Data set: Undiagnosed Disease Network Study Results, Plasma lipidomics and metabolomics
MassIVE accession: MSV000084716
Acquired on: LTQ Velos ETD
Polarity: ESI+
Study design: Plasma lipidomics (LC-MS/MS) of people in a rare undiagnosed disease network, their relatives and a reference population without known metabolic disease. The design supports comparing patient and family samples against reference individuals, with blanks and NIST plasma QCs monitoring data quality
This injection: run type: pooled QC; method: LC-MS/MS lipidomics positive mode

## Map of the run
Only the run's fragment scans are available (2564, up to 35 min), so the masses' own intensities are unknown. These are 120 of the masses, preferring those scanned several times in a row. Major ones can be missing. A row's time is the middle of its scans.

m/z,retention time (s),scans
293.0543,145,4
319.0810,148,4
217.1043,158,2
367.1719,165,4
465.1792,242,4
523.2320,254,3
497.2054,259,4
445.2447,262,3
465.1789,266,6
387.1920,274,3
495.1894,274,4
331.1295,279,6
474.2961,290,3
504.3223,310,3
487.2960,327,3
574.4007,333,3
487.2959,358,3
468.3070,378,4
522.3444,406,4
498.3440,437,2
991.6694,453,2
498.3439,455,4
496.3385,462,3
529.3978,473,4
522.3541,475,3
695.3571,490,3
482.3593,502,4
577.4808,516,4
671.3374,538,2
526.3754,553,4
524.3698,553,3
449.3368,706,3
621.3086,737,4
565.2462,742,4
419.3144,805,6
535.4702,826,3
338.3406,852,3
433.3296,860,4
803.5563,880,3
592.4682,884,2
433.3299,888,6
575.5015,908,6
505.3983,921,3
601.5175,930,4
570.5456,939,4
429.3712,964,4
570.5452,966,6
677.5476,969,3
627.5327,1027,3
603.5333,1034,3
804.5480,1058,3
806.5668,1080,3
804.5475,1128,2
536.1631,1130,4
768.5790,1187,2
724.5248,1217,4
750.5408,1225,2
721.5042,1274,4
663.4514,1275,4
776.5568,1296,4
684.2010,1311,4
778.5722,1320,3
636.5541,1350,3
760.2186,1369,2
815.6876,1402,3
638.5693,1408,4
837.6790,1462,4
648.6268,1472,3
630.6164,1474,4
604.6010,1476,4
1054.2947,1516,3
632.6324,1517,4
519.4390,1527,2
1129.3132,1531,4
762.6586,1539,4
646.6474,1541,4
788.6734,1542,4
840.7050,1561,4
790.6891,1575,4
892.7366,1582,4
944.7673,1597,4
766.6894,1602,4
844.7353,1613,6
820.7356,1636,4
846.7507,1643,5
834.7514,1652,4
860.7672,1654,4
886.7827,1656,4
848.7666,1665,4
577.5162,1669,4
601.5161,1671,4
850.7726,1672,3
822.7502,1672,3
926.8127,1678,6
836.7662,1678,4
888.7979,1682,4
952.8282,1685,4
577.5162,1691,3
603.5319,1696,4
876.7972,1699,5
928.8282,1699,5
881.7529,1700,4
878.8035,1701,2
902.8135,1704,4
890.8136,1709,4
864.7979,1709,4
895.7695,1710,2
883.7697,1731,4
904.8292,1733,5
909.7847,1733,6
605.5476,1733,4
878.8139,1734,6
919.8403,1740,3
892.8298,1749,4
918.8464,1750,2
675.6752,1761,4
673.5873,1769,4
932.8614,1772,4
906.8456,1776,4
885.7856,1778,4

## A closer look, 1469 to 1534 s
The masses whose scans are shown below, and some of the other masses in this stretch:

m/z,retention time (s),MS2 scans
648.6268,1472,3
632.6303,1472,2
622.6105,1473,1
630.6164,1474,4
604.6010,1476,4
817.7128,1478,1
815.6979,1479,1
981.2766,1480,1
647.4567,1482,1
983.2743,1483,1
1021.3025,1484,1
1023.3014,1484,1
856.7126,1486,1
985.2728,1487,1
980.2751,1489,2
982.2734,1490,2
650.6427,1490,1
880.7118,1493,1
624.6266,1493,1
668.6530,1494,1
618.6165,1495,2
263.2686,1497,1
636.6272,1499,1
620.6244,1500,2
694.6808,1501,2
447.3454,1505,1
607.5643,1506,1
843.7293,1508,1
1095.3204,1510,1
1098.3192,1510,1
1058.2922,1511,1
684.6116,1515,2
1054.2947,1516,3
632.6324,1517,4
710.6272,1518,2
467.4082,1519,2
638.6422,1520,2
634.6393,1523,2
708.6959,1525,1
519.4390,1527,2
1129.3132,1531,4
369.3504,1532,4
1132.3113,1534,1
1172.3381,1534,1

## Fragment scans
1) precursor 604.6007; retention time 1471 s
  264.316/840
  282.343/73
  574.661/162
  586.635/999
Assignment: Reads as inorganic or metal-containing ion. (p = 0.80)

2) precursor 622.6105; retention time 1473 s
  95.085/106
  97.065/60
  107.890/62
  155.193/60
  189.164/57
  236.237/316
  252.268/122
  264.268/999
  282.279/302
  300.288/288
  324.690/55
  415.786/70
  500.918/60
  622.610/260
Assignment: Fragments are those of a ceramide. Mass fits Cer 40:1;O2, C40H79NO3, as [M+H]+.
Fragment ions: 622.610 = C40H80NO3+ (precursor) | 300.288 = C18H38NO2+ | 282.279 = C18H36NO+ | 264.268 = C18H34N+ | 252.268 = C17H34N+ | 236.237 = C16H30N+ | 189.164 = C14H21+ | 97.065 = C6H9O+ | 95.085 = C7H11+

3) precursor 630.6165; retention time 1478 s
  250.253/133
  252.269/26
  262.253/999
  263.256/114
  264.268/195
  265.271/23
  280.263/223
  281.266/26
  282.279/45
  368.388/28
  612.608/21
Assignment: Tentatively the lipid Cer 42:2;O2 (C42H81NO3, [M+H-H2O]+). (p = 0.65).
Fragment ions: 282.279 = C18H36NO+ | 280.263 = C18H34NO+ | 264.268 = C18H34N+ | 262.253 = C18H32N+ | 250.253 = C17H32N+

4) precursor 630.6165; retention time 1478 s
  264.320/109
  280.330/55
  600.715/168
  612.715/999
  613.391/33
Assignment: Ion formula C42H80NO2+; adduct and structure open. A better scan would help confirm this. Much of the strong signal is not assigned to this ion.

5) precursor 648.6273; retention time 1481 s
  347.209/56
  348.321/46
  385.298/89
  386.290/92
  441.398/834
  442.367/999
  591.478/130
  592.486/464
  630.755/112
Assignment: Comes out with scan 3, and the two masses fit one molecule, C42H81NO3, as [M+H-H2O]+ there and [M+H]+ here. That would make the ion C42H82NO3+.

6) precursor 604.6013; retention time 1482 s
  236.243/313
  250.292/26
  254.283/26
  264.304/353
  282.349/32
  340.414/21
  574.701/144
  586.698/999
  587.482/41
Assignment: Ion formula C40H78NO2+; adduct and structure open. A better scan would help confirm this. Much of the strong signal is not assigned to this ion.

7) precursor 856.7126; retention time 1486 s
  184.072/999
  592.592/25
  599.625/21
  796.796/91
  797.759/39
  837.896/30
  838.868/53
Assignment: Level 3: PC O-42:2 | C50H98NO7P | [M+H]+.
Fragment ions: 184.072 = C5H15NO4P+

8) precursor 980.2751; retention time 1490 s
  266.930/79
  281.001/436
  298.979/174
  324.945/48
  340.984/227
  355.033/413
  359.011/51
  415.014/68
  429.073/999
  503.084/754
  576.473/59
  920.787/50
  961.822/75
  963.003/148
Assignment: C45H51NNaO22+; most likely C45H51NO22 as [M+Na]+. No structure assigned. A better scan would help confirm this. (p = 0.77).
Fragment ions: 415.014 = C15H11O14+ | 355.033 = C17H9NO8+• | 281.001 = C7H7NO11+•

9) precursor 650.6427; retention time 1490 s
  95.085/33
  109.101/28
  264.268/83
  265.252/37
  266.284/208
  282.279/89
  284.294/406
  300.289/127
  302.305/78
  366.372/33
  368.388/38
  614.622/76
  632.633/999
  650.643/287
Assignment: Ion formula C42H84NO3+; adduct and structure open. (p = 1.00). Likely class: Sphingolipids.
Fragment ions: 650.643 = C42H84NO3+ (precursor) | 632.633 = C42H82NO2+ | 614.622 = C42H80NO+ | 302.305 = C18H40NO2+ | 300.289 = C18H38NO2+ | 284.294 = C18H38NO+ | 282.279 = C18H36NO+ | 266.284 = C18H36N+ | 264.268 = C18H34N+

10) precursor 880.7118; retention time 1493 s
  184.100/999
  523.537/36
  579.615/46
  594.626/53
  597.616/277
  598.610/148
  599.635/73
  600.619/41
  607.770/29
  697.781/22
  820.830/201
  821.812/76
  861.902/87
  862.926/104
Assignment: Probably PC O-44:4, C52H98NO7P, as [M+H]+. A better scan would help confirm this. (p = 0.75).
Fragment ions: 598.610 = C38H80NO3+ | 597.616 = C39H81O3+

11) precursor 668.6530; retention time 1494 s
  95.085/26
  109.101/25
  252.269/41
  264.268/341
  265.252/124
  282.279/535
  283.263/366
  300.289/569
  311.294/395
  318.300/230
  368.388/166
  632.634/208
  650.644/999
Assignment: Probably Cer 42:0;O3, C42H85NO4, as [M+H]+. (p = 0.75).
Fragment ions: 650.644 = C42H84NO3+ | 632.634 = C42H82NO2+ | 368.388 = C24H50NO+ | 318.300 = C18H40NO3+ | 311.294 = C20H39O2+ | 300.289 = C18H38NO2+ | 283.263 = C18H35O2+ | 282.279 = C18H36NO+ | 265.252 = C18H33O+ | 264.268 = C18H34N+ | 252.269 = C17H34N+

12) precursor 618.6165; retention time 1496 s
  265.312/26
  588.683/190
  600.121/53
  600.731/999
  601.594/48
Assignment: Ion formula C41H80NO2+; adduct and structure open. A better scan would help confirm this. Much of the strong signal is not assigned to this ion.

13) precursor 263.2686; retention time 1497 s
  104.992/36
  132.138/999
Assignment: Tentative composition C14H35N2O2+. (p = 0.74).
Fragment ions: 132.138 = C7H18NO+

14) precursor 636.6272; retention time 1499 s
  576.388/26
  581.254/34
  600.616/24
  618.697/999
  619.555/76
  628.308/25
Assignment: Tentative composition C41H82NO3+. A better scan would help confirm this. Much of the strong signal is not assigned to this ion.

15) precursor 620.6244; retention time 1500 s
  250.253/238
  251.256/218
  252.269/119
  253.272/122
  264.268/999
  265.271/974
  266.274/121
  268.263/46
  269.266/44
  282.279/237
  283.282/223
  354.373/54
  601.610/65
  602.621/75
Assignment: Tentative composition C41H80NO2+. The selected precursor is its M+2 isotope peak.

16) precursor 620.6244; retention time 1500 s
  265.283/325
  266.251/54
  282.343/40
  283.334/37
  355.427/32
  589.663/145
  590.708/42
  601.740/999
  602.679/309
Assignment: Reads as inorganic or metal-containing ion. (p = 0.80)

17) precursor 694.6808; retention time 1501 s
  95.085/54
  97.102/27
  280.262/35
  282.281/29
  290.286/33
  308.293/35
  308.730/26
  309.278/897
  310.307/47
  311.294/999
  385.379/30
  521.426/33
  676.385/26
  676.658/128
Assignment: Ranked ion formulas (unconfirmed): C43H88N3O3+ 0.41. Low-mass fragments fit 95.085 C7H11+.

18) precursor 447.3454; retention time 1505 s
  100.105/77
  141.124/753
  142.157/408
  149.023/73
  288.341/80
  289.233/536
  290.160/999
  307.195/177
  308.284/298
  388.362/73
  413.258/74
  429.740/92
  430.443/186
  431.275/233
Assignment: Tentative composition C28H47O4+. A better scan would help confirm this. Much of the strong signal is not assigned to this ion.

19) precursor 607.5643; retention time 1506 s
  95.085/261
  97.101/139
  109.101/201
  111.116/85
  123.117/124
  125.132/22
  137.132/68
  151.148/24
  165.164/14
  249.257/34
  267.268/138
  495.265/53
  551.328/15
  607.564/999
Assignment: Ion formula C39H75O4+; adduct and structure open. (p = 1.00). Likely class: Glycerolipids.
Fragment ions: 607.564 = C39H75O4+ (precursor) | 267.268 = C18H35O+ | 249.257 = C18H33+ | 165.164 = C12H21+ | 151.148 = C11H19+ | 137.132 = C10H17+ | 125.132 = C9H17+ | 123.117 = C9H15+ | 111.116 = C8H15+ | 109.101 = C8H13+ | 97.101 = C7H13+ | 95.085 = C7H11+

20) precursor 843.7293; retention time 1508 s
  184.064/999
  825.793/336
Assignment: Tentatively the lipid SM 44:1;O2 (C49H99N2O6P, [M+H]+). A better scan would help confirm this. (p = 0.69)

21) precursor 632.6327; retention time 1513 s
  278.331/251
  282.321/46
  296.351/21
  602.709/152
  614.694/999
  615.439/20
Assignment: Tentative composition C42H82NO2+. A better scan would help confirm this. Much of the strong signal is not assigned to this ion.

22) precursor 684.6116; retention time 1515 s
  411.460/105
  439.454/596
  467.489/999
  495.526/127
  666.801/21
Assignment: Ion formula C41H82NO6+; adduct and structure open. A better scan would help confirm this.

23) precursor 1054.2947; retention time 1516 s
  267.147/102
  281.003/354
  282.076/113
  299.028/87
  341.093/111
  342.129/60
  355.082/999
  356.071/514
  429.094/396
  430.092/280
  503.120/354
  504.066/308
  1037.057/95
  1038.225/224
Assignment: Reads as siloxane background ion. A better scan would help confirm this. (p = 0.93)

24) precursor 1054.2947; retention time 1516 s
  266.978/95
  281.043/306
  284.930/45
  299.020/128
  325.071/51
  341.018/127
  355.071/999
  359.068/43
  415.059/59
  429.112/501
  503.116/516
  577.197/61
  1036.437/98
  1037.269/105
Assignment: Reads as siloxane background ion. A better scan would help confirm this. (p = 0.93)

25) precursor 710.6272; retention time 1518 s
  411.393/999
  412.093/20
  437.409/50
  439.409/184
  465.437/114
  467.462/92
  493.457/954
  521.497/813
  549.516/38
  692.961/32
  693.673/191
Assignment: Ion formula C43H84NO6+; adduct and structure open. A better scan would help confirm this.

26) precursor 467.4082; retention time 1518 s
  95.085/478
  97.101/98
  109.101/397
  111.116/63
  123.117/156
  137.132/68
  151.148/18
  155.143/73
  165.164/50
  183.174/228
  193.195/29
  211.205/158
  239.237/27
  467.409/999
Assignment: Tentative composition C29H55O4+. (p = 0.66).
Fragment ions: 467.409 = C29H55O4+ (precursor) | 239.237 = C16H31O+ | 211.205 = C14H27O+ | 193.195 = C14H25+ | 183.174 = C12H23O+ | 165.164 = C12H21+ | 155.143 = C10H19O+ | 137.132 = C10H17+ | 123.117 = C9H15+ | 111.116 = C8H15+ | 109.101 = C8H13+ | 97.101 = C7H13+ | 95.085 = C7H11+

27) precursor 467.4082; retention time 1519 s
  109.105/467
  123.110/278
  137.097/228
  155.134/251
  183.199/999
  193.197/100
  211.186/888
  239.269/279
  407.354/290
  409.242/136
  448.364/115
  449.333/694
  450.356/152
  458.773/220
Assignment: Tentative composition C29H55O4+. A better scan would help confirm this.

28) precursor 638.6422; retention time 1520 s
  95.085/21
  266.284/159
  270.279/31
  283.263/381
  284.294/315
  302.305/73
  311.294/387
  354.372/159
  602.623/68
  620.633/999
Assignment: Probably Cer 41:0;O2, C41H83NO3, as [M+H]+. (p = 0.79).
Fragment ions: 620.633 = C41H82NO2+ | 602.623 = C41H80NO+ | 354.372 = C23H48NO+ | 311.294 = C20H39O2+ | 302.305 = C18H40NO2+ | 284.294 = C18H38NO+ | 283.263 = C18H35O2+ | 266.284 = C18H36N+

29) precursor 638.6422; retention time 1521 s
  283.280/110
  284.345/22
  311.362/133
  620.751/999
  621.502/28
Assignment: Ion formula C41H84NO3+; adduct and structure open. A better scan would help confirm this. Much of the strong signal is not assigned to this ion.

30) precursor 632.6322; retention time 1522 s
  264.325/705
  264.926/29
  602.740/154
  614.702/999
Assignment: Tentative composition C42H82NO2+. A better scan would help confirm this. Much of the strong signal is not assigned to this ion.

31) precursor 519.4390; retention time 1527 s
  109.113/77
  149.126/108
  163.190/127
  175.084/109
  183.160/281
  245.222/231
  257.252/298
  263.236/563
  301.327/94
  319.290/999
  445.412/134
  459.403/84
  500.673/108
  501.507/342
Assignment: Tentative composition C33H59O4+.

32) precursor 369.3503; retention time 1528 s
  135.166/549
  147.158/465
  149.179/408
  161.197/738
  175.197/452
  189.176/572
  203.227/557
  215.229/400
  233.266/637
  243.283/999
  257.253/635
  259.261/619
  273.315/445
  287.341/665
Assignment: Ion formula C27H45+; adduct and structure open. A better scan would help confirm this. Much of the strong signal is not assigned to this ion.

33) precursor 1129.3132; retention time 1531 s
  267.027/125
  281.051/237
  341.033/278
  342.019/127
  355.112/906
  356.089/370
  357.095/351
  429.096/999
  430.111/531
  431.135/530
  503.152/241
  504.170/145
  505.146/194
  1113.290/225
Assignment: Reads as siloxane background ion. A better scan would help confirm this. (p = 0.93)

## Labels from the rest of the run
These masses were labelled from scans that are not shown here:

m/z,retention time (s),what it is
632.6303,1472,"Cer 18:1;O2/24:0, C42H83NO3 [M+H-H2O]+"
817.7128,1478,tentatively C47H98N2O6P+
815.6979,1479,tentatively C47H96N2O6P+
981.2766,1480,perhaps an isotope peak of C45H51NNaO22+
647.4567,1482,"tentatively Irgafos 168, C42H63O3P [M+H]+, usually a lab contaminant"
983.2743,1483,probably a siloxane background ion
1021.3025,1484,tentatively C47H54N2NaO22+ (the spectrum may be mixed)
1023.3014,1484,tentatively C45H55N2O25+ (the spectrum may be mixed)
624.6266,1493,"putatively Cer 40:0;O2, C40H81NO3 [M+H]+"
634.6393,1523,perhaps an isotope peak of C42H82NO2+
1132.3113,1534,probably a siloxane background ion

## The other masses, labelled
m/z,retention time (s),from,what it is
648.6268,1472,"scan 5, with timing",probably [M+H]+ of the molecule that gives 630.6164 (tentatively Cer 42:2;O2)
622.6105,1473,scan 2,"Cer 40:1;O2, C40H79NO3 [M+H]+"
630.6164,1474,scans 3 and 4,"tentatively Cer 42:2;O2, C42H81NO3 [M+H-H2O]+"
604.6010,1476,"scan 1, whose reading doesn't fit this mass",unknown
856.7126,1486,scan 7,"PC O-42:2, C50H98NO7P [M+H]+"
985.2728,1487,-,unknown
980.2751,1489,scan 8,probably C45H51NO22 [M+Na]+
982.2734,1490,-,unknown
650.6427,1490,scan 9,C42H84NO3+
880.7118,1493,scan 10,"likely PC O-44:4, C52H98NO7P [M+H]+"
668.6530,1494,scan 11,"likely Cer 42:0;O3, C42H85NO4 [M+H]+"
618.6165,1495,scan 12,probably C41H80NO2+ (the spectrum may be mixed)
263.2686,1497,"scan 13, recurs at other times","tentatively C14H35N2O2+ (perhaps background, or a peak's tail)"
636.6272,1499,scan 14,tentatively C41H82NO3+ (the spectrum may be mixed)
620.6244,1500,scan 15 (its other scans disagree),perhaps an isotope peak of C41H80NO2+
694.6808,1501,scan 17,unknown
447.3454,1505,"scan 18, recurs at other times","tentatively C28H47O4+ (the spectrum may be mixed) (perhaps background, or a peak's tail)"
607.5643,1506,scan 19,C39H75O4+
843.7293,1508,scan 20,"tentatively SM 44:1;O2, C49H99N2O6P [M+H]+"
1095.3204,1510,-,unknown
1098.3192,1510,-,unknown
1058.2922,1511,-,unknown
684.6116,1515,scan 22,probably C41H82NO6+
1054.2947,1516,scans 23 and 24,probably a siloxane background ion
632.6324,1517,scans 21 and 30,tentatively C42H82NO2+ (the spectrum may be mixed)
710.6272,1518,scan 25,probably C43H84NO6+
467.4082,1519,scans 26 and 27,tentatively C29H55O4+
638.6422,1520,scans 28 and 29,"likely Cer 41:0;O2, C41H83NO3 [M+H]+"
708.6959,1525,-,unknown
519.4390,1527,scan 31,tentatively C33H59O4+
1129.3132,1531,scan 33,probably a siloxane background ion
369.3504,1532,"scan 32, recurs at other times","probably C27H45+ (the spectrum may be mixed) (perhaps background, or a peak's tail)"
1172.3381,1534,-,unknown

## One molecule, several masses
- At 1474 s, 2 masses probably come from one molecule, tentatively Cer 42:2;O2 (C42H81NO3): 630.6164 [M+H-H2O]+ and 648.6268 [M+H]+.